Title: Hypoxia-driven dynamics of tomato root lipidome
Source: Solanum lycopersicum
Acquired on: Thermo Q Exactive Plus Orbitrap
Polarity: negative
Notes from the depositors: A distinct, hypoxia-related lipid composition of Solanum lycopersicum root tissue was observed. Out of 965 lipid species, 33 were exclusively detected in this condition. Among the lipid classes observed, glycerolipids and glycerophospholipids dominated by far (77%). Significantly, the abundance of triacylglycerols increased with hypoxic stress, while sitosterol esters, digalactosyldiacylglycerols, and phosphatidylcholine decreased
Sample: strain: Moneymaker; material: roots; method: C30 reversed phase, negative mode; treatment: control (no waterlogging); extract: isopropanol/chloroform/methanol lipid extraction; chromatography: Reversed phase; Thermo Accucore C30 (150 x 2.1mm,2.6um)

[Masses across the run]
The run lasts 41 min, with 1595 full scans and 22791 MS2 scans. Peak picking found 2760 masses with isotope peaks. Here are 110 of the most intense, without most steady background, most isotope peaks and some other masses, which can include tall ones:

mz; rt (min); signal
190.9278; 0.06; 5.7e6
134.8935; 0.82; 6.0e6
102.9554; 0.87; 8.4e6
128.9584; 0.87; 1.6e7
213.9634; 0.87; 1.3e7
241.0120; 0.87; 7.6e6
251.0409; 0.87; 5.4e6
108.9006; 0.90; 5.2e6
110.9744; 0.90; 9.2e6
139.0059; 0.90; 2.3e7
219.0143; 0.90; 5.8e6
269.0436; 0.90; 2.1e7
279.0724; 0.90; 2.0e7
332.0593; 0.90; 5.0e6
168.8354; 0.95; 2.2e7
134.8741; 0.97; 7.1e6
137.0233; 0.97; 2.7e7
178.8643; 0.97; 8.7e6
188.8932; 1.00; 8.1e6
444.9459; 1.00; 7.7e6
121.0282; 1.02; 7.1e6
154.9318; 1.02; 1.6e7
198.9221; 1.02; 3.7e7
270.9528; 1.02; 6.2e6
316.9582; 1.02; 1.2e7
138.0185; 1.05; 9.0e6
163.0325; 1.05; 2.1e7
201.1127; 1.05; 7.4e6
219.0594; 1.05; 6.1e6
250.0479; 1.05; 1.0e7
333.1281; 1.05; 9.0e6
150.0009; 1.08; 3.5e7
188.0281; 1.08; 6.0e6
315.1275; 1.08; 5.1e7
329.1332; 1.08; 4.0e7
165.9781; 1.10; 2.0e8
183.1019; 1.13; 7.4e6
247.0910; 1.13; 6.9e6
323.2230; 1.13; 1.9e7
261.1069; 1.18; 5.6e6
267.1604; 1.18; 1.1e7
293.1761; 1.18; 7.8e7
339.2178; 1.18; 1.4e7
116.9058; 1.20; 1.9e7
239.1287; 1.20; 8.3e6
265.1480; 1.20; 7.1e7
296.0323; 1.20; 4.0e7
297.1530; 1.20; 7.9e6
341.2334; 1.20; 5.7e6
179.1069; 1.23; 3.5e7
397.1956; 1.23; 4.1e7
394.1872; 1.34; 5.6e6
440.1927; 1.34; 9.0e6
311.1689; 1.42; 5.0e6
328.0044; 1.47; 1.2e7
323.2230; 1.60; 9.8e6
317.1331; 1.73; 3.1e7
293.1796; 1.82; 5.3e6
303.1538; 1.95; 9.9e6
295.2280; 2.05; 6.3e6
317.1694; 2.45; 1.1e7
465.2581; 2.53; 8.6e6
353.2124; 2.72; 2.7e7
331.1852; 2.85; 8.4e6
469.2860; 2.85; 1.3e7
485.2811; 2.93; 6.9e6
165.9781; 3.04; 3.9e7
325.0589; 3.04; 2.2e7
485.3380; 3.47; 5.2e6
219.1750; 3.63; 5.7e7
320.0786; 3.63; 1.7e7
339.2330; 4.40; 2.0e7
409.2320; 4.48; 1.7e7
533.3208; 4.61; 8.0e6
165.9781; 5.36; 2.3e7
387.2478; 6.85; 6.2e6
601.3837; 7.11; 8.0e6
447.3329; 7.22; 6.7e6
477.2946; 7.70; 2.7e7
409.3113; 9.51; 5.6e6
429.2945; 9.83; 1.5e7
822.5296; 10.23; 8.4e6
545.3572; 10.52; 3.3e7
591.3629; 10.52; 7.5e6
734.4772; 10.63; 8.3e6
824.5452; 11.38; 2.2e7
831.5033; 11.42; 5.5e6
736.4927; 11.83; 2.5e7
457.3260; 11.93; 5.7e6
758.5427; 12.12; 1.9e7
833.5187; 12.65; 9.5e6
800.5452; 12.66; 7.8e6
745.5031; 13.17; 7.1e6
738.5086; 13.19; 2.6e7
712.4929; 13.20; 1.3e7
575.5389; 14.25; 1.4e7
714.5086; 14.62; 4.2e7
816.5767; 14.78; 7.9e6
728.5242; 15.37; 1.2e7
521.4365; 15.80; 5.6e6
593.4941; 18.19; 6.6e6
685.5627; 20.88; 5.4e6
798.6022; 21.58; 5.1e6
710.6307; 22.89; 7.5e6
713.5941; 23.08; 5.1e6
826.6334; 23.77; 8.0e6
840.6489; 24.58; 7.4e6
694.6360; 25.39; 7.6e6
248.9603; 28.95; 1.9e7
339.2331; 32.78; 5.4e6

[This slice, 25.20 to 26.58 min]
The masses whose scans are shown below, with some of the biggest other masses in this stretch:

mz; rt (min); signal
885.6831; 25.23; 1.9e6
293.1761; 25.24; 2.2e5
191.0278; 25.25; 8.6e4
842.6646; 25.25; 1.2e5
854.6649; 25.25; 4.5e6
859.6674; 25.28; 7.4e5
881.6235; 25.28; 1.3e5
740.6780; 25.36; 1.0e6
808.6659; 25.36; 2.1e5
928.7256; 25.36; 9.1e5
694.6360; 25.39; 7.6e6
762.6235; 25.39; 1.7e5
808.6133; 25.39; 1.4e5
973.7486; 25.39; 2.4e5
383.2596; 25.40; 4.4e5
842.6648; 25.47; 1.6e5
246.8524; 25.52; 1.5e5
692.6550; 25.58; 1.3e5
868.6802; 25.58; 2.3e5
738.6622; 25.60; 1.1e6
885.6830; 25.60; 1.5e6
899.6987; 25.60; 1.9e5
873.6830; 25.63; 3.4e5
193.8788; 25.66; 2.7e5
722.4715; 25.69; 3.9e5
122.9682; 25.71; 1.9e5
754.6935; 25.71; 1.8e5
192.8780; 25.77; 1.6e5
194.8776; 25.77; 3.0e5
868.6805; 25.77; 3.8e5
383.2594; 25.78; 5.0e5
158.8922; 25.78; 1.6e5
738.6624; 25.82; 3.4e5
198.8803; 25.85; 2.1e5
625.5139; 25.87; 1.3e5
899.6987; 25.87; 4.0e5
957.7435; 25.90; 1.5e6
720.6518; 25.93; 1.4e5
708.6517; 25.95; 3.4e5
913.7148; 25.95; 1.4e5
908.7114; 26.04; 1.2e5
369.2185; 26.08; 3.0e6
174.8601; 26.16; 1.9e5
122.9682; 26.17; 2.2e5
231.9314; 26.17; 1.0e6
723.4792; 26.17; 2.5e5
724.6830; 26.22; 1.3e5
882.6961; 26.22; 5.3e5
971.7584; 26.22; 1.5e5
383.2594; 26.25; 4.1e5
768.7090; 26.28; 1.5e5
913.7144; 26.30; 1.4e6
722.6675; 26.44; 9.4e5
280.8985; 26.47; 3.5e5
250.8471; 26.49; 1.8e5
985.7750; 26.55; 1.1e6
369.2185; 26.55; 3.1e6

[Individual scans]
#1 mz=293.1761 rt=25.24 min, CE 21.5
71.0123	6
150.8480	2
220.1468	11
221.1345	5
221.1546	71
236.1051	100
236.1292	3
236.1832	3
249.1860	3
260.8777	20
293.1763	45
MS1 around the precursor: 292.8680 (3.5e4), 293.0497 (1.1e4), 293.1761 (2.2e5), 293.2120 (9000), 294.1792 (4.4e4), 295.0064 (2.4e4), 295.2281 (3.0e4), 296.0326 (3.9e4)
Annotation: Ion C17H25O4-, likely [M-H]- of C17H26O4; structure open. Confidence 0.99.
Structure candidates for C17H26O4 [M-H]-, most likely first:
  CC(C)(C)C1=CC(O)(CCC(=O)O)C=C(C(C)(C)C)C1=O 0.37
  CCOC(=O)C1=CC(O)(C(C)(C)C)C(=O)C(C(C)(C)C)=C1 0.04
  (3,5-ditert-butyl-4-hydroxyphenyl) 3-hydroxypropanoate, CC(C)(C)c1cc(OC(=O)CCO)cc(C(C)(C)C)c1O 0.04
  not listed 0.55
Peak formulas, by exact mass:
  293.1763 precursor
  236.1051 C13H16O4-•
  221.1546 C14H21O2-
  221.1345 C17H17-
  220.1468 C14H20O2-•

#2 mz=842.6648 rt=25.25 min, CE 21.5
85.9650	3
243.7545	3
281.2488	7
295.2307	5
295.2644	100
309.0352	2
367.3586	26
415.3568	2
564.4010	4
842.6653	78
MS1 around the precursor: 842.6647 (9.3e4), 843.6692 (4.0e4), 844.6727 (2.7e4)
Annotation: Ion C48H93NO8P-, likely [M-H]- of C48H94NO8P; structure open. Confidence 1.00. Likely class: Glycerophospholipids.
Peak formulas, by exact mass:
  842.6653 precursor
  367.3586 C24H47O2-
  295.2644 C19H35O2-
  281.2488 C18H33O2-

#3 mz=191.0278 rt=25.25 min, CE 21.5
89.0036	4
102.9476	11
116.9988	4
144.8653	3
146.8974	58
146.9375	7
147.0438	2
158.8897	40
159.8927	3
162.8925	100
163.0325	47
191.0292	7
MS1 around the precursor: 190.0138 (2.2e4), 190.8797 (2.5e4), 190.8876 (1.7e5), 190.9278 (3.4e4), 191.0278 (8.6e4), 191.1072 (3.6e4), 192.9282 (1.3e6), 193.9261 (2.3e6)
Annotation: Reads as inorganic or metal-containing ion. Confidence 0.80. The spectrum may be mixed.

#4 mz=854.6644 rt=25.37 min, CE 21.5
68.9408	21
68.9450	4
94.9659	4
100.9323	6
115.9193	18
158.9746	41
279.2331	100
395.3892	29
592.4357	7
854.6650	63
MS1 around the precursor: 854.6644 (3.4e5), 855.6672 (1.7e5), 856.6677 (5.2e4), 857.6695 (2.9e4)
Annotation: phosphatidylethanolamine; PE 18:2_26:0; C49H94NO8P; [M-H]-.
Peak formulas, by exact mass:
  854.6650 precursor
  592.4357 C31H63NO7P-
  395.3892 C26H51O2-
  279.2331 C18H31O2-

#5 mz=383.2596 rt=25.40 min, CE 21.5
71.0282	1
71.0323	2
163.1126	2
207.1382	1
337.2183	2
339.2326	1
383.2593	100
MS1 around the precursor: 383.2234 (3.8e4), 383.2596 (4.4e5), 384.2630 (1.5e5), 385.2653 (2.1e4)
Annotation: Ion C25H35O3-, likely [M-H]- of C25H36O3; structure open. Confidence 0.99. Likely class: Benzene and substituted derivatives.
Peak formulas, by exact mass:
  383.2593 precursor
  339.2326 C23H31O2-
  337.2183 C23H29O2-
  207.1382 C13H19O2-
  163.1126 C11H15O-

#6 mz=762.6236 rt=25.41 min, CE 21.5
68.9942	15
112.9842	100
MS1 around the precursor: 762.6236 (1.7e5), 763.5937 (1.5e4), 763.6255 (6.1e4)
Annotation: Ion formula probably C44H85NNaO7-. Another ion of the same compound would help confirm this.

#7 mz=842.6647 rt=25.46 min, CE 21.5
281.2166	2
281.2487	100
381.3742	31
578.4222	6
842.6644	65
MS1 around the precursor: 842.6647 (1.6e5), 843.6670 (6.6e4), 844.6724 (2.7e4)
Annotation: Ion C48H93NO8P-, likely [M-H]- of C48H94NO8P; structure open. Confidence 0.98. Likely class: Glycerophospholipids.
Peak formulas, by exact mass:
  842.6644 precursor
  381.3742 C25H49O2-
  281.2487 C18H33O2-

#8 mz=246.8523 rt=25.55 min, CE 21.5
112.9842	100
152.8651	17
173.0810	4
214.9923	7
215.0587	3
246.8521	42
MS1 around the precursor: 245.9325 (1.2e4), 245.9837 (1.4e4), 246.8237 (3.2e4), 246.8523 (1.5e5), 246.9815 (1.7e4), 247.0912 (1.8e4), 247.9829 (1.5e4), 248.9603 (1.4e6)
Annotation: Reads as inorganic or metal-containing ion. Confidence 0.80.

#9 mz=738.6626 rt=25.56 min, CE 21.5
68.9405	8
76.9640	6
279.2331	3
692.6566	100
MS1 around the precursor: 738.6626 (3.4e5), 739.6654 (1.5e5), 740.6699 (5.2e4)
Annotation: Ion formula C45H88NO6-; adduct and structure open. Confidence 1.00. Likely class: Sphingolipids.
Peak formulas, by exact mass:
  692.6566 C44H86NO4-

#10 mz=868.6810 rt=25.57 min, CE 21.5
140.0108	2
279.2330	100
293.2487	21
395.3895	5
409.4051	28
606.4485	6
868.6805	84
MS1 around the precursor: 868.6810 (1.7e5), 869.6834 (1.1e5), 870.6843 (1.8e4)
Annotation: Lipid: PE 19:2_26:0 (C50H96NO8P, [M-H]-).
Peak formulas, by exact mass:
  868.6805 precursor
  409.4051 C27H53O2-
  395.3895 C26H51O2-
  293.2487 C19H33O2-
  279.2330 C18H31O2-

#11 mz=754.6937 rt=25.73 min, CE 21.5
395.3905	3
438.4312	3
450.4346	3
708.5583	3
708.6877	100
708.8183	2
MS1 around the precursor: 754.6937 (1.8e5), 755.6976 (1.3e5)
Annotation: Ion formula C46H92NO6-; adduct and structure open. Confidence 1.00. Likely class: Sphingolipids.
Peak formulas, by exact mass:
  708.6877 C45H90NO4-

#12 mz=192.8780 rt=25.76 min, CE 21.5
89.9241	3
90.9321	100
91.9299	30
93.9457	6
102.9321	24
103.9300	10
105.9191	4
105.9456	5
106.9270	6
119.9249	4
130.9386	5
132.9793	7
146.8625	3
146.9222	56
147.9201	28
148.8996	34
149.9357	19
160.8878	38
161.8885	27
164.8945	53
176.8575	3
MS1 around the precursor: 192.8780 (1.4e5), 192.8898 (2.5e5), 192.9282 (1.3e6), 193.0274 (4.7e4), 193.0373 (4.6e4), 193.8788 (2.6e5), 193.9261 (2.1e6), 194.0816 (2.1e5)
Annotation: Reads as inorganic or metal-containing ion. Confidence 0.80. The spectrum may be mixed.

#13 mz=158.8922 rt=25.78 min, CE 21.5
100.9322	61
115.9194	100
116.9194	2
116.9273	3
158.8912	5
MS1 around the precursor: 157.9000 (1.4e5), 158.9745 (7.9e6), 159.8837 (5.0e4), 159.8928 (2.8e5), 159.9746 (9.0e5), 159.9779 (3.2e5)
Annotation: Reads as inorganic or metal-containing ion. Confidence 0.80. The spectrum may be mixed.

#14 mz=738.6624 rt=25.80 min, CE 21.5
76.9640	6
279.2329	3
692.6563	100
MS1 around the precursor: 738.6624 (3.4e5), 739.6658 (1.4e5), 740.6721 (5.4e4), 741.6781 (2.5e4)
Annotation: Ion formula C45H88NO6-; adduct and structure open. Confidence 1.00. Likely class: Sphingolipids.
Peak formulas, by exact mass:
  692.6563 C44H86NO4-

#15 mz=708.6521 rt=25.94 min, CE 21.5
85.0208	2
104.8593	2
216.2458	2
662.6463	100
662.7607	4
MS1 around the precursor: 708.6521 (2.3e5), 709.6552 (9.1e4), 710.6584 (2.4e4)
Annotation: Ion formula C44H86NO5-; adduct and structure open. Confidence 0.94. Likely class: Sphingolipids.
Peak formulas, by exact mass:
  662.6463 C43H84NO3-

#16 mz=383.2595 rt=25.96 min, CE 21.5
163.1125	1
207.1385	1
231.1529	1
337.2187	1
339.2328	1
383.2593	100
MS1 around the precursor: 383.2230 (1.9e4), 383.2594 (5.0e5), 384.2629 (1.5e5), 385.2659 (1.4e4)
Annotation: Ion C25H35O3-, likely [M-H]- of C25H36O3; structure open. Confidence 0.99. Likely class: Benzene and substituted derivatives.
Peak formulas, by exact mass:
  383.2593 precursor
  339.2328 C23H31O2-
  207.1385 C13H19O2-
  163.1125 C11H15O-

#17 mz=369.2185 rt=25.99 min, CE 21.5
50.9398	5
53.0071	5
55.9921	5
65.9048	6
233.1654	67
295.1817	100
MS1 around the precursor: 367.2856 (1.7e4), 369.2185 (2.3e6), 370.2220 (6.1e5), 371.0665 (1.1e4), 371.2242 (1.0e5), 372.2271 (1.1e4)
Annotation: Ion formula probably C22H29N2O3-. Confidence 0.67.
Peak formulas, by exact mass:
  295.1817 C19H23N2O-
  233.1654 C14H21N2O-

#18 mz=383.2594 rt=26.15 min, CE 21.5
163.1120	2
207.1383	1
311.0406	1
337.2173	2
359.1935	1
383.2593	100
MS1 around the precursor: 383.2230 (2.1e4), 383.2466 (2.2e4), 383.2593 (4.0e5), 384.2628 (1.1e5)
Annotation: Ion formula C25H35O3-; adduct and structure open. Confidence 0.98.
Peak formulas, by exact mass:
  383.2593 precursor
  337.2173 C23H29O2-
  207.1383 C13H19O2-
  163.1120 C11H15O-

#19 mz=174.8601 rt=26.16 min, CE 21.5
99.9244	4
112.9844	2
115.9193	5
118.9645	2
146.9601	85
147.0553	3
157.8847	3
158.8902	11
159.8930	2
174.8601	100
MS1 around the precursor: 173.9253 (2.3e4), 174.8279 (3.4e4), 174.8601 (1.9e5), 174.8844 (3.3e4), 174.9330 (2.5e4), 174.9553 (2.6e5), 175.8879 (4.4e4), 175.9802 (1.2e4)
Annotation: Reads as inorganic or metal-containing ion. Confidence 0.80. The spectrum may be mixed.

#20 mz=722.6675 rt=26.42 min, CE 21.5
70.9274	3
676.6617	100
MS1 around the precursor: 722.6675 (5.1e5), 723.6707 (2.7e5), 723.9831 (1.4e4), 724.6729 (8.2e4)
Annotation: Ion formula C45H88NO5-; adduct and structure open. Confidence 0.99. Likely class: Sphingolipids.
Peak formulas, by exact mass:
  676.6617 C44H86NO3-

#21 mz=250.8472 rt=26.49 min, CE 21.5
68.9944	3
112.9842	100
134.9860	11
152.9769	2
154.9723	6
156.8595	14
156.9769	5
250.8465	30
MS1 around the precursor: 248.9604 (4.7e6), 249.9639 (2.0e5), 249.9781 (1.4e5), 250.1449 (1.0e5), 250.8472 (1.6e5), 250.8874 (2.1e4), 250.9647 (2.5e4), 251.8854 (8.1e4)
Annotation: Reads as inorganic or metal-containing ion. Confidence 0.80. The spectrum may be mixed.

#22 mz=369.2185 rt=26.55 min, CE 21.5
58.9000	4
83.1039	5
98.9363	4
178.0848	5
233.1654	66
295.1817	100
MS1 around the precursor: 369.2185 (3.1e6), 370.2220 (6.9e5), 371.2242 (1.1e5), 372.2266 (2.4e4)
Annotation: Ion formula probably C22H29N2O3-. Confidence 0.67.
Peak formulas, by exact mass:
  295.1817 C19H23N2O-
  233.1654 C14H21N2O-

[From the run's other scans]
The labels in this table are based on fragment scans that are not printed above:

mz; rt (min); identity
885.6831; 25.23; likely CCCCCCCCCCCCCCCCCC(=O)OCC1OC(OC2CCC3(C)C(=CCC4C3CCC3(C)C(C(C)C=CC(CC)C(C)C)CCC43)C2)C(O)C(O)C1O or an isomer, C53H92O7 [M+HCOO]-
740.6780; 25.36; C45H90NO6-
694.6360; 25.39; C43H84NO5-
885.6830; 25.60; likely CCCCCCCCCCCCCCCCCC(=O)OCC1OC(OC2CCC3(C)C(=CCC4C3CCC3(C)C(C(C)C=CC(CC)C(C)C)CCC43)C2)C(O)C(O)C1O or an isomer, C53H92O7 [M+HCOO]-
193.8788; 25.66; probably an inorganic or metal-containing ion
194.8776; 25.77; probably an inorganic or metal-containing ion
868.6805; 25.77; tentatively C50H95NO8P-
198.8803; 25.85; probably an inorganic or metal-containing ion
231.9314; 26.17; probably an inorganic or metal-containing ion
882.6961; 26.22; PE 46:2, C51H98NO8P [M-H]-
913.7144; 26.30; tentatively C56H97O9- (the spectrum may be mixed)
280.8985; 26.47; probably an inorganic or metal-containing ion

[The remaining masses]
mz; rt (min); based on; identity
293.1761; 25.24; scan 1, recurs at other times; probably C17H26O4 [M-H]- (perhaps background, or a peak's tail)
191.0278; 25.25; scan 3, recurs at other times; probably an inorganic or metal-containing ion (perhaps background, or a peak's tail)
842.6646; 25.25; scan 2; probably C48H94NO8P [M-H]-
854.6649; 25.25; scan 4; PE 18:2_26:0, C49H94NO8P [M-H]-
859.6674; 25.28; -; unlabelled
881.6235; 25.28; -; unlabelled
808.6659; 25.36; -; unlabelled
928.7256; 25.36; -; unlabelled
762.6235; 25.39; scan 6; tentatively C44H85NNaO7-
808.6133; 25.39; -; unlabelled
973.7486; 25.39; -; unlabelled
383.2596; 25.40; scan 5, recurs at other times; probably C25H36O3 [M-H]- (perhaps background, or a peak's tail)
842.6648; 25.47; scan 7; probably C48H94NO8P [M-H]-
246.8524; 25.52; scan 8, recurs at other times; probably an inorganic or metal-containing ion (perhaps background, or a peak's tail)
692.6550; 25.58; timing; probably an in-source fragment of the molecule that gives 738.6622 (C45H88NO6-)
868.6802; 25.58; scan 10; PE 19:2_26:0, C50H96NO8P [M-H]-
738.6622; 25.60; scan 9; C45H88NO6-
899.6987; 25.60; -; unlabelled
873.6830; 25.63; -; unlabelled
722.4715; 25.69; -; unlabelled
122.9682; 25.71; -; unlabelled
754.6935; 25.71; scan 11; C46H92NO6-
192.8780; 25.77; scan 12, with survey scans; probably an isotope peak of 190.8797
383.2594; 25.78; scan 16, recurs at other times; probably C25H36O3 [M-H]- (perhaps background, or a peak's tail)
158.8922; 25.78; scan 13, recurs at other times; probably an inorganic or metal-containing ion (perhaps background, or a peak's tail)
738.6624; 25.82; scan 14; C45H88NO6-
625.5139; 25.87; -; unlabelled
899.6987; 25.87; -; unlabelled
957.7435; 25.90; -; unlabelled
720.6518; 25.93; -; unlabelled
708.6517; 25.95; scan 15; C44H86NO5-
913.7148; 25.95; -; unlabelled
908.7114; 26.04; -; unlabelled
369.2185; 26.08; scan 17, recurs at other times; tentatively C22H29N2O3- (perhaps background, or a peak's tail)
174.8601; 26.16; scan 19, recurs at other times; probably an inorganic or metal-containing ion (perhaps background, or a peak's tail)
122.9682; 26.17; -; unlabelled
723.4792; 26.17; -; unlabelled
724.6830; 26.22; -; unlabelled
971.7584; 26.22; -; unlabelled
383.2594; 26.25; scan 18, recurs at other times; C25H35O3- (perhaps background, or a peak's tail)
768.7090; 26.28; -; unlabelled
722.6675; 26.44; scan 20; C45H88NO5-
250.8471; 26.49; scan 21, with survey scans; probably an isotope peak of 248.8494
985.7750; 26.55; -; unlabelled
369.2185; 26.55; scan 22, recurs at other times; tentatively C22H29N2O3- (perhaps background, or a peak's tail)